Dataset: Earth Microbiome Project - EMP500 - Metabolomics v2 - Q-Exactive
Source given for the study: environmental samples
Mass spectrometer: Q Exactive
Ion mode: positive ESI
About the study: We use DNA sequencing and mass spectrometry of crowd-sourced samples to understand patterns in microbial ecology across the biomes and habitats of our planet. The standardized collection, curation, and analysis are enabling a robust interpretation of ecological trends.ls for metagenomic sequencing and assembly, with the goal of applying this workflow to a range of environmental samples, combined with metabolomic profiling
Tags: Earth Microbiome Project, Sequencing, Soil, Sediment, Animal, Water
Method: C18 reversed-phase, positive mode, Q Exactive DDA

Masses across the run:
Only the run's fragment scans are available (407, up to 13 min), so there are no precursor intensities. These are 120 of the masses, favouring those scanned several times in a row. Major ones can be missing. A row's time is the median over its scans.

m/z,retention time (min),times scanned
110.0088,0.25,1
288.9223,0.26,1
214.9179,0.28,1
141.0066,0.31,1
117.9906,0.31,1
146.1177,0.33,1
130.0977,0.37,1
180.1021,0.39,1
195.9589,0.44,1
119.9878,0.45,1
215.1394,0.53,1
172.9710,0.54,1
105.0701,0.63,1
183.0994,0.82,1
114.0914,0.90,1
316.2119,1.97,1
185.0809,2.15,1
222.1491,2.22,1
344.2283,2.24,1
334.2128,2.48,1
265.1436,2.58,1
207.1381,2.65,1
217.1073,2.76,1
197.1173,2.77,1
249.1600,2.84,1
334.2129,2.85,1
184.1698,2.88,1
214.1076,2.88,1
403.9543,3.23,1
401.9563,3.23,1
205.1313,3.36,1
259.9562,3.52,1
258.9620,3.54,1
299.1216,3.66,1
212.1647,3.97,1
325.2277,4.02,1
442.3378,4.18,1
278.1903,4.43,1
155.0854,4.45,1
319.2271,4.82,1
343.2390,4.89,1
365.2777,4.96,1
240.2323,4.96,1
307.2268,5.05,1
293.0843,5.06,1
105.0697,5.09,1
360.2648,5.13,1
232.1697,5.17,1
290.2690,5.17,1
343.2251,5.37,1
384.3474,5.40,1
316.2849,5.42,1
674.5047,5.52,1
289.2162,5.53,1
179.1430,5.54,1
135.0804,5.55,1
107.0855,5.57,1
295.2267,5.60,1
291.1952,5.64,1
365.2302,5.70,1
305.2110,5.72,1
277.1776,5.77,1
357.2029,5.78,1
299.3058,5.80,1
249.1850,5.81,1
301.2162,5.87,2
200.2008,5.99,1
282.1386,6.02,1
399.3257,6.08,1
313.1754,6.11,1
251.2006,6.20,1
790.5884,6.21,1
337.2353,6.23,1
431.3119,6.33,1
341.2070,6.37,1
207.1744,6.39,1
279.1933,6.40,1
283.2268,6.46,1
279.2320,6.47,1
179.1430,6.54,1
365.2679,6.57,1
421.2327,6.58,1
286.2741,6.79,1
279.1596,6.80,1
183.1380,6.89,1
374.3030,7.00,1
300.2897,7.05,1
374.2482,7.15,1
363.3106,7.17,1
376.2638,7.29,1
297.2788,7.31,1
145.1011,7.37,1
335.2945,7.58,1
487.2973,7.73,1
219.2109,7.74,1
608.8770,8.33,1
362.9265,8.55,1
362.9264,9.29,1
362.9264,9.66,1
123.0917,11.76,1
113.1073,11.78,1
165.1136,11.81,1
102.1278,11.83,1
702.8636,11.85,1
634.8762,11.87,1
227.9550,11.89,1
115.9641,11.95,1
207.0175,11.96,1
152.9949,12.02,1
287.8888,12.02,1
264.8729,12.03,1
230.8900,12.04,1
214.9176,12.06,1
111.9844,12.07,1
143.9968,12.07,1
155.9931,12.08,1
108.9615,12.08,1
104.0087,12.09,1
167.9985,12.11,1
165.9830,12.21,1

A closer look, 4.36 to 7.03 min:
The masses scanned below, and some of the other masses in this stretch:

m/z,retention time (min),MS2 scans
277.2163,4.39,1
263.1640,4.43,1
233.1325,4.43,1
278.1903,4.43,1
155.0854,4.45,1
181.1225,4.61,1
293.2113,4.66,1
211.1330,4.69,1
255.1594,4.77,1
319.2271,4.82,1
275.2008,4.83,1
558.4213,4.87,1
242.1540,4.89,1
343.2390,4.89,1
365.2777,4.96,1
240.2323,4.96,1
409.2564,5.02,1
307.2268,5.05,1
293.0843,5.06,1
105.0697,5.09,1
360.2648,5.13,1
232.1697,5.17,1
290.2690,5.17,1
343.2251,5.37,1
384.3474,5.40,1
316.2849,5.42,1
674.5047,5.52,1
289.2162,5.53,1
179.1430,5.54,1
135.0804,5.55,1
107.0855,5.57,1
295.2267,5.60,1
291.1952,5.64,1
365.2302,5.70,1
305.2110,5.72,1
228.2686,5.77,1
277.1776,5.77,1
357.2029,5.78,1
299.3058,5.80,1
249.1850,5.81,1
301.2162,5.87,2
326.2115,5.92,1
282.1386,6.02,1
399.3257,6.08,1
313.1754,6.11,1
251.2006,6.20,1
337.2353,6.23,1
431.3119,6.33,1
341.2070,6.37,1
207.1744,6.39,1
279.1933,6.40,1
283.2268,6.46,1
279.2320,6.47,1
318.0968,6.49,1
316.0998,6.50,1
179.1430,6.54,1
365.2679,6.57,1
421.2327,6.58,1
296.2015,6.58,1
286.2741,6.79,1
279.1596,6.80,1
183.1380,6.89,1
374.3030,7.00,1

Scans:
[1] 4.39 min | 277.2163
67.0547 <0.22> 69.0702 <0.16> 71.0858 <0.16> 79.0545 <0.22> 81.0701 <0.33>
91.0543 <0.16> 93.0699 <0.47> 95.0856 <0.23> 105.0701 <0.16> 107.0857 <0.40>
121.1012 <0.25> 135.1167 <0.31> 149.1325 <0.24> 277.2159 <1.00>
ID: FA 18:3;O, C18H30O3, [M+H-H2O]+ (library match).
Peak formulas, by exact mass:
- 277.2159 C18H29O2+ (precursor)
- 149.1325 C11H17+
- 135.1167 C10H15+
- 121.1012 C9H13+
- 107.0857 C8H11+
- 105.0701 C8H9+
- 95.0856 C7H11+
- 93.0699 C7H9+
- 91.0543 C7H7+
- 81.0701 C6H9+
- 79.0545 C6H7+
- 71.0858 C5H11+
- 69.0702 C5H9+
- 67.0547 C5H7+

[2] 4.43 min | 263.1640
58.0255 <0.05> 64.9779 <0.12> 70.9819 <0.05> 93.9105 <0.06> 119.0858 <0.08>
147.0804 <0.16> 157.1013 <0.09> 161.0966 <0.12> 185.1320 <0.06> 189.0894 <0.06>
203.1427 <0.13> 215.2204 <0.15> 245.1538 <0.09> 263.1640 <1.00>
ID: The ion is C16H23O3+. Confidence 0.99.
Peak formulas, by exact mass:
- 263.1640 C16H23O3+ (precursor)
- 245.1538 C16H21O2+ (loss of H2O)
- 203.1427 C14H19O+ (loss of C2H4O2)
- 185.1320 C14H17+ (loss of C2H6O3)
- 161.0966 C11H13O+
- 157.1013 C12H13+
- 147.0804 C10H11O+
- 119.0858 C9H11+
Chance of each structure for C16H22O3 [M+H]+:
- COC12CC3=CCCC(C)C3(C)CC1=C(C)C(=O)O2 10%
- other 90%

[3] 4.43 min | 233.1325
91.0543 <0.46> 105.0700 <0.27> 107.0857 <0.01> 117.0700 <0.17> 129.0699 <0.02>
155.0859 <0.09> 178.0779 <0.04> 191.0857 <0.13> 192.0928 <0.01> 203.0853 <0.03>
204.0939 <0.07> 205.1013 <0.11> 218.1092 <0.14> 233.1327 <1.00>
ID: The ion is C18H17+. Confidence 1.00.
Peak formulas, by exact mass:
- 233.1327 C18H17+ (precursor)
- 218.1092 C17H14+•
- 205.1013 C16H13+ (loss of C2H4)
- 204.0939 C16H12+•
- 203.0853 C16H11+ (loss of C2H6)
- 191.0857 C15H11+ (loss of C3H6)
- 155.0859 C12H11+ (loss of C6H6)
- 129.0699 C10H9+
- 117.0700 C9H9+
- 105.0700 C8H9+
- 91.0543 C7H7+

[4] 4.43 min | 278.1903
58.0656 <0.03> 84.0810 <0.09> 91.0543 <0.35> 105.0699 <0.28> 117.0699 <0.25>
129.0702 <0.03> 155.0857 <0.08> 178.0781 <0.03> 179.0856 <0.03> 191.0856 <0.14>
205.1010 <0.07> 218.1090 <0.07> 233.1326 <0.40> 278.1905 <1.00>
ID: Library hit: Amitriptyline; C20H23N; [M+H]+; CN(C)CCC=C1c2ccccc2CCc2ccccc21.
Peak formulas, by exact mass:
- 278.1905 C20H24N+ (precursor)
- 233.1326 C18H17+ (loss of C2H7N)
- 218.1090 C17H14+•
- 205.1010 C16H13+ from *C=C1c2ccccc2CCc2ccccc21
- 191.0856 C15H11+ (loss of C5H13N)
- 179.0856 C14H11+ (loss of C6H13N)
- 155.0857 C12H11+
- 129.0702 C10H9+
- 117.0699 C9H9+
- 105.0699 C8H9+
- 91.0543 C7H7+ benzyl/tropylium
- 84.0810 C5H10N+
- 58.0656 C3H8N+ dimethyliminium

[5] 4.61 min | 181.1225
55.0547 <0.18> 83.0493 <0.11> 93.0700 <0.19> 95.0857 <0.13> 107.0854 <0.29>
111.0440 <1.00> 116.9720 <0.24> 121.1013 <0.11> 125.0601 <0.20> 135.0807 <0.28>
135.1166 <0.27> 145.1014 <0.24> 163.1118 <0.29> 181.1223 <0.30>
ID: Ion C11H17O2+, likely [M+H]+ of C11H16O2; structure open. Confidence 0.84.
Peak formulas, by exact mass:
- 181.1223 C11H17O2+ (precursor)
- 163.1118 C11H15O+ (loss of H2O)
- 145.1014 C11H13+ (loss of 2 H2O)
- 135.1166 C10H15+ (loss of CH2O2)
- 135.0807 C9H11O+ (loss of C2H6O)
- 125.0601 C7H9O2+ (loss of C4H8)
- 121.1013 C9H13+ (loss of C2H4O2)
- 111.0440 C6H7O2+ (loss of C5H10)
- 107.0854 C8H11+ (loss of C3H6O2)
- 95.0857 C7H11+ (loss of C4H6O2)
- 93.0700 C7H9+ (loss of C4H8O2)
- 83.0493 C5H7O+ (loss of C6H10O)
- 55.0547 C4H7+

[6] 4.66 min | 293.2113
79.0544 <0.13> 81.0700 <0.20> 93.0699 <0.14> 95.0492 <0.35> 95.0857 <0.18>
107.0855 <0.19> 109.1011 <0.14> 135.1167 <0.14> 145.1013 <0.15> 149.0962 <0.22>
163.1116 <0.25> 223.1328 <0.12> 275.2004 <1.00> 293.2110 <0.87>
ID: The ion is C18H29O3+. Confidence 1.00.
Peak formulas, by exact mass:
- 293.2110 C18H29O3+ (precursor)
- 275.2004 C18H27O2+ (loss of H2O)
- 223.1328 C13H19O3+ (loss of C5H10)
- 163.1116 C11H15O+
- 149.0962 C10H13O+
- 145.1013 C11H13+
- 135.1167 C10H15+
- 109.1011 C8H13+
- 107.0855 C8H11+
- 95.0857 C7H11+
- 95.0492 C6H7O+
- 93.0699 C7H9+
- 81.0700 C6H9+
- 79.0544 C6H7+

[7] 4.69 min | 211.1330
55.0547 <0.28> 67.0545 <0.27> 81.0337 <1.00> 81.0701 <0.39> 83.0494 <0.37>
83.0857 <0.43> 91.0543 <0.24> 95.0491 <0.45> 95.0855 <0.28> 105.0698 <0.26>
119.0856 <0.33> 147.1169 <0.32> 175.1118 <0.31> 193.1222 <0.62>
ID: The ion is C12H19O3+. Confidence 1.00.
Peak formulas, by exact mass:
- 193.1222 C12H17O2+ (loss of H2O)
- 175.1118 C12H15O+ (loss of 2 H2O)
- 147.1169 C11H15+ (loss of CH2O2 + H2O)
- 119.0856 C9H11+ (loss of C3H8O3)
- 105.0698 C8H9+
- 95.0855 C7H11+
- 95.0491 C6H7O+
- 91.0543 C7H7+
- 83.0857 C6H11+
- 83.0494 C5H7O+
- 81.0701 C6H9+
- 81.0337 C5H5O+
- 67.0545 C5H7+
- 55.0547 C4H7+

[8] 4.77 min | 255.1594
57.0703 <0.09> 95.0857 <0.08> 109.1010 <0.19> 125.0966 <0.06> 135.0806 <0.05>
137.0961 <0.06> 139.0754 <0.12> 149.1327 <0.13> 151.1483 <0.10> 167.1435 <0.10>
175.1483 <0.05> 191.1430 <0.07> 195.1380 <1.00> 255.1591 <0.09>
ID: Ion C14H23O4+, likely [M+H]+ of C14H22O4; structure open. Confidence 0.91.
Peak formulas, by exact mass:
- 255.1591 C14H23O4+ (precursor)
- 195.1380 C12H19O2+ (loss of C2H4O2)
- 191.1430 C13H19O+ (loss of CH2O2 + H2O)
- 175.1483 C13H19+ (loss of CH4O4)
- 167.1435 C11H19O+ (loss of C3H4O3)
- 151.1483 C11H19+
- 149.1327 C11H17+
- 139.0754 C8H11O2+
- 137.0961 C9H13O+
- 135.0806 C9H11O+
- 125.0966 C8H13O+
- 109.1010 C8H13+
- 95.0857 C7H11+
- 57.0703 C4H9+

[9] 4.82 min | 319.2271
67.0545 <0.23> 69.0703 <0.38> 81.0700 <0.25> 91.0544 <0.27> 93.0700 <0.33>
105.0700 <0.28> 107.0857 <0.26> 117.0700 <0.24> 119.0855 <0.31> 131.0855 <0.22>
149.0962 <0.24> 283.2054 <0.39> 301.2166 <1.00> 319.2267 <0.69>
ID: The ion is C20H31O3+. Confidence 1.00.
Peak formulas, by exact mass:
- 319.2267 C20H31O3+ (precursor)
- 301.2166 C20H29O2+ (loss of H2O)
- 283.2054 C20H27O+ (loss of 2 H2O)
- 149.0962 C10H13O+
- 131.0855 C10H11+
- 119.0855 C9H11+
- 117.0700 C9H9+
- 107.0857 C8H11+
- 105.0700 C8H9+
- 93.0700 C7H9+
- 91.0544 C7H7+
- 81.0700 C6H9+
- 69.0703 C5H9+
- 67.0545 C5H7+

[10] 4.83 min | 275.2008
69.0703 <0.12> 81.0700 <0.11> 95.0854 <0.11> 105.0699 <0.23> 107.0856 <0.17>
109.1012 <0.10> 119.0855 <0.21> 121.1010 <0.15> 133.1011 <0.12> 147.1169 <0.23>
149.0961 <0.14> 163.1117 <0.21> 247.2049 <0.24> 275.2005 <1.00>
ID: The ion is C18H27O2+. Confidence 1.00.
Peak formulas, by exact mass:
- 275.2005 C18H27O2+ (precursor)
- 247.2049 C17H27O+ (loss of CO)
- 163.1117 C11H15O+
- 149.0961 C10H13O+
- 147.1169 C11H15+
- 133.1011 C10H13+
- 121.1010 C9H13+
- 119.0855 C9H11+
- 109.1012 C8H13+
- 107.0856 C8H11+
- 105.0699 C8H9+
- 95.0854 C7H11+
- 81.0700 C6H9+
- 69.0703 C5H9+

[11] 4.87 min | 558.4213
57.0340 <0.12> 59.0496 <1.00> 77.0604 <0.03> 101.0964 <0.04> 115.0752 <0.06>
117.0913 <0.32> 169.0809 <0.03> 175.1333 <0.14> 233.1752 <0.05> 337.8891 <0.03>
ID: [M+NH4]+ of C27H56O10: PPG (9), CC(O)COC(C)COC(C)COC(C)COC(C)COC(C)COC(C)COC(C)COC(C)CO. Confidence 0.97.
Peak formulas, by exact mass:
- 233.1752 C12H25O4+
- 175.1333 C9H19O3+
- 117.0913 C6H13O2+
- 115.0752 C6H11O2+
- 59.0496 C3H7O+
- 57.0340 C3H5O+
Chance of each structure for C27H56O10 [M+NH4]+:
- PPG (9), CC(O)COC(C)COC(C)COC(C)COC(C)COC(C)COC(C)COC(C)COC(C)CO 97%
- other 3%

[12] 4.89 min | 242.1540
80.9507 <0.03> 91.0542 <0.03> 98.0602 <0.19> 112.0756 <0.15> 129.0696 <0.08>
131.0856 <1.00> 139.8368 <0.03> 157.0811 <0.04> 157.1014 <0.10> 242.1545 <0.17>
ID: The ion is C16H20NO+. Confidence 1.00.
Peak formulas, by exact mass:
- 242.1545 C16H20NO+ (precursor)
- 157.1014 C12H13+ (loss of C4H7NO)
- 131.0856 C10H11+
- 129.0696 C10H9+
- 112.0756 C6H10NO+
- 98.0602 C5H8NO+

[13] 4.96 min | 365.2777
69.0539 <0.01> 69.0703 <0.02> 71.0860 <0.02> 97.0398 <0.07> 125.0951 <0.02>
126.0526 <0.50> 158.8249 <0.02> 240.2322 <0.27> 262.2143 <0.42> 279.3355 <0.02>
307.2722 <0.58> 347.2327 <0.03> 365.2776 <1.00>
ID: [M+Na]+ of C19H38N2O3: Lauramidopropyl betaine, CCCCCCCCCCCC(=O)NCCC[N+](C)(C)CC(=O)[O-], or an isomer much like it. Confidence 0.94.
Peak formulas, by exact mass:
- 365.2776 C19H38N2NaO3+ (precursor)
- 307.2722 C17H36N2NaO+ (loss of C2H2O2)
- 262.2143 C15H29NNaO+
- 240.2322 C15H30NO+
- 126.0526 C4H9NNaO2+
- 97.0398 C4H5N2O+

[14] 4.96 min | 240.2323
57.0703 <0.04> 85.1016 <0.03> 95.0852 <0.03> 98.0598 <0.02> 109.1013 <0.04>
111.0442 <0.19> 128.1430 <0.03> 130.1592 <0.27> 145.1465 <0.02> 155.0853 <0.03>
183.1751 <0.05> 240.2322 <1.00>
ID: The ion is C15H30NO+. Confidence 0.97.
Peak formulas, by exact mass:
- 240.2322 C15H30NO+ (precursor)
- 183.1751 C12H23O+ (loss of C3H7N)
- 130.1592 C8H20N+
- 128.1430 C8H18N+
- 109.1013 C8H13+
- 98.0598 C5H8NO+
- 95.0852 C7H11+
- 85.1016 C6H13+
- 57.0703 C4H9+

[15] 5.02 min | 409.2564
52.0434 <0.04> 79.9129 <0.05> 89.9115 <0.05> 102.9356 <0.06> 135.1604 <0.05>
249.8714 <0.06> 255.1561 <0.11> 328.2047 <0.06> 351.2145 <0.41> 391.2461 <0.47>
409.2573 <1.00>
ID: The ion is C21H38NaO6+. Confidence 0.90.
Peak formulas, by exact mass:
- 409.2573 C21H38NaO6+ (precursor)
- 391.2461 C21H36NaO5+ (loss of H2O)
- 351.2145 C18H32NaO5+ (loss of C3H6O)
- 255.1561 C12H24NaO4+

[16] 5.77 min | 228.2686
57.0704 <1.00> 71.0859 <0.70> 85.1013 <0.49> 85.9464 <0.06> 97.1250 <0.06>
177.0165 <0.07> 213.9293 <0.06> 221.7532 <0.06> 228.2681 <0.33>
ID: The ion is C15H34N+. Confidence 1.00.
Peak formulas, by exact mass:
- 228.2681 C15H34N+ (precursor)
- 85.1013 C6H13+
- 71.0859 C5H11+
- 57.0704 C4H9+

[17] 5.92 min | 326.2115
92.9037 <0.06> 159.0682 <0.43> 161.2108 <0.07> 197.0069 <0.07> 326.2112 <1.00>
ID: Ion C21H28NO2+, likely [M+H]+ of C21H27NO2; structure open. Confidence 0.77.
Peak formulas, by exact mass:
- 326.2112 C21H28NO2+ (precursor)
- 159.0682 C10H9NO+•

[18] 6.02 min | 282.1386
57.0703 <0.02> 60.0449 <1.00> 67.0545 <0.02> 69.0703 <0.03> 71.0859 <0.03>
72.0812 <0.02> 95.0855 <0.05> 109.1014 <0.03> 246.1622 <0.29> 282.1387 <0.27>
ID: Mass differences fit HCl to 246.1622. By mass alone: 60.0449 C2H6NO+.

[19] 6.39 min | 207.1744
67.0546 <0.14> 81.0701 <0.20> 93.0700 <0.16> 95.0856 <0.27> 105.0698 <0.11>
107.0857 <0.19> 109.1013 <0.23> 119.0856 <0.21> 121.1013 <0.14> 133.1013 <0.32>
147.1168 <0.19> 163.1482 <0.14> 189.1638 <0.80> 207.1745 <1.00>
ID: Level 3: related to the [M+H]+ ion of b-Caryophyllene oxide, C=C1CCC2OC2(C)CCC2C1CC2(C)C, with -CH2 (-14.0157 Da). So [M+H]+ of C14H22O. Likely change: one CH2 fewer (demethylated form or lower homolog).
Peak formulas, by exact mass:
- 207.1745 C14H23O+ (precursor)
- 189.1638 C14H21+ (loss of H2O)
- 163.1482 C12H19+ (loss of C2H4O)
- 147.1168 C11H15+ (loss of C3H8O)
- 133.1013 C10H13+ (loss of C4H10O)
- 121.1013 C9H13+ (loss of C5H10O)
- 119.0856 C9H11+ (loss of C5H12O)
- 109.1013 C8H13+ (loss of C6H10O)
- 107.0857 C8H11+
- 105.0698 C8H9+
- 95.0856 C7H11+
- 93.0700 C7H9+
- 81.0701 C6H9+
- 67.0546 C5H7+

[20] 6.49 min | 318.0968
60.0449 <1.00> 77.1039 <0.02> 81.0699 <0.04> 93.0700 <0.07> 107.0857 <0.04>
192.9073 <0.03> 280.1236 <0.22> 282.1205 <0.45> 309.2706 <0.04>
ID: Mass differences fit HCl to 282.1205. By mass alone: 93.0700 C7H9+, 60.0449 C2H6NO+.

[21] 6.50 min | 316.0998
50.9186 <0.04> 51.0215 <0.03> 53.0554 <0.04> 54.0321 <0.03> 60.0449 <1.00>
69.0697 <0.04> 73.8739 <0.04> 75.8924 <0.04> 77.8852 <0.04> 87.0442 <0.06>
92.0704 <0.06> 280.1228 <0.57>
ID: Best ion formula, uncertain: C13H25Cl3NO+. Confidence 0.59. Class: Carboximidic acids and derivatives.
Peak formulas, by exact mass:
- 280.1228 C13H24Cl2NO+ (loss of HCl)
- 60.0449 C2H6NO+
Chance of each structure for C13H24Cl3NO [M+H]+:
- 5-Acetamido-1,1,1-trichloroundecane, CCCCCCC(CCCC(Cl)(Cl)Cl)NC(C)=O 29%
- N-(1,1,1-trichloroundecan-6-yl)acetamide, CCCCCC(CCCCC(Cl)(Cl)Cl)NC(C)=O 4%
- other 67%

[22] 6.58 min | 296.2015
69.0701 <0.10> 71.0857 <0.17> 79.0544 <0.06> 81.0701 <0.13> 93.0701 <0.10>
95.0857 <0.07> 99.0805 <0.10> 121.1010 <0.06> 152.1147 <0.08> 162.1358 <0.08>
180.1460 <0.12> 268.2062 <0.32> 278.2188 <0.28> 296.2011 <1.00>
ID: Mass differences fit CO to 268.2062. By mass alone: 121.1010 C9H13+, 99.0805 C6H11O+, 95.0857 C7H11+, 93.0701 C7H9+, 81.0701 C6H9+, 79.0544 C6H7+, 71.0857 C5H11+, 69.0701 C5H9+.

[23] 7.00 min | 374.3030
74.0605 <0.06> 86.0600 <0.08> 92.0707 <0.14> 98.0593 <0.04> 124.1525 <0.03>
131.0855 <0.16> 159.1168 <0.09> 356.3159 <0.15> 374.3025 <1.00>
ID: The ion is C22H41NNaO2+. This ion alone may not settle the call. Confidence 0.95.
Peak formulas, by exact mass:
- 374.3025 C22H41NNaO2+ (precursor)
- 159.1168 C12H15+
- 131.0855 C10H11+
- 98.0593 C5H8NO+
- 92.0707 C3H10NO2+
- 86.0600 C4H8NO+
- 74.0605 C3H8NO+

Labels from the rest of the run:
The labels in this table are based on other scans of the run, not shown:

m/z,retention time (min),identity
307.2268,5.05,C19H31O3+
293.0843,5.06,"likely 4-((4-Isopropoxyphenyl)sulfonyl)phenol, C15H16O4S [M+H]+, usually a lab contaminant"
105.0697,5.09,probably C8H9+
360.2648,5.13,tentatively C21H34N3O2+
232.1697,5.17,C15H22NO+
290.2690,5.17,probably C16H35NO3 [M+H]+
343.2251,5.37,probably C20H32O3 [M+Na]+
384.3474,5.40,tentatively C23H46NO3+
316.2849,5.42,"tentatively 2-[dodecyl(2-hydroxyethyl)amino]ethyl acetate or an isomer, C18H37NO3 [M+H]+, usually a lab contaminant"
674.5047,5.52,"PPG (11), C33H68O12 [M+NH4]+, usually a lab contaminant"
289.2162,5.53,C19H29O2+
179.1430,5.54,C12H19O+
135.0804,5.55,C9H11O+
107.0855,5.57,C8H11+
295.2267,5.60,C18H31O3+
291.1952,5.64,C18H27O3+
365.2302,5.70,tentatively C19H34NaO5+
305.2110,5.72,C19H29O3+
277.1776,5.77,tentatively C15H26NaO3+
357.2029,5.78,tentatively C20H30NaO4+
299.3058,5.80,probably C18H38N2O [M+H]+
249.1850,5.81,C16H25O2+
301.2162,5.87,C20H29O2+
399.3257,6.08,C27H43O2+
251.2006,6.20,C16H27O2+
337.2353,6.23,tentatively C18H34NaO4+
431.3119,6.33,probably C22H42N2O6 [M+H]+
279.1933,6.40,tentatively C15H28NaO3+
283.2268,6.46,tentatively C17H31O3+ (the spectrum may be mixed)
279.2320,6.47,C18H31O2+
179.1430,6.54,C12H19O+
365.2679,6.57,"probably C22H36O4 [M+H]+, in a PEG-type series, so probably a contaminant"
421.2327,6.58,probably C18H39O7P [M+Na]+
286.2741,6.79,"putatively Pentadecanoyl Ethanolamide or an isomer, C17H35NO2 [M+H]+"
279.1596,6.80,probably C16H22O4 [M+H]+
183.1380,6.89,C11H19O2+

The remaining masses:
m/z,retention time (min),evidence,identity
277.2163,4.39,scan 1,"putatively FA 18:3;O, C18H30O3 [M+H-H2O]+"
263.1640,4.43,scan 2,C16H23O3+
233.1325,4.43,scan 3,C18H17+
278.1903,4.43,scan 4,"putatively Amitriptyline, C20H23N [M+H]+"
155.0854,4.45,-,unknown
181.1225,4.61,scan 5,probably C11H16O2 [M+H]+
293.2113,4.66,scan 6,C18H29O3+
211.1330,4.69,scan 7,C12H19O3+
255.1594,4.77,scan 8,probably C14H22O4 [M+H]+
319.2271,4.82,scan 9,C20H31O3+
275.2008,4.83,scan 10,C18H27O2+
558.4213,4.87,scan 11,"PPG (9), C27H56O10 [M+NH4]+, usually a lab contaminant"
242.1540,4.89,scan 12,C16H20NO+
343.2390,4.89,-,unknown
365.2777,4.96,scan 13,"Lauramidopropyl betaine or an isomer, C19H38N2O3 [M+Na]+, usually a lab contaminant"
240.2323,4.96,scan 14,C15H30NO+
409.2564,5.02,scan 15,C21H38NaO6+
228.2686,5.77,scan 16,C15H34N+
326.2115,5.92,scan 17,probably C21H27NO2 [M+H]+
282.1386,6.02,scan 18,unknown
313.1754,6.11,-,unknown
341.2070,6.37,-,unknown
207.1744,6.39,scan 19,probably C14H22O [M+H]+
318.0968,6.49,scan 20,unknown
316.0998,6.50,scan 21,tentatively C13H25Cl3NO+
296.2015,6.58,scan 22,unknown
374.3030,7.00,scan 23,probably C22H41NNaO2+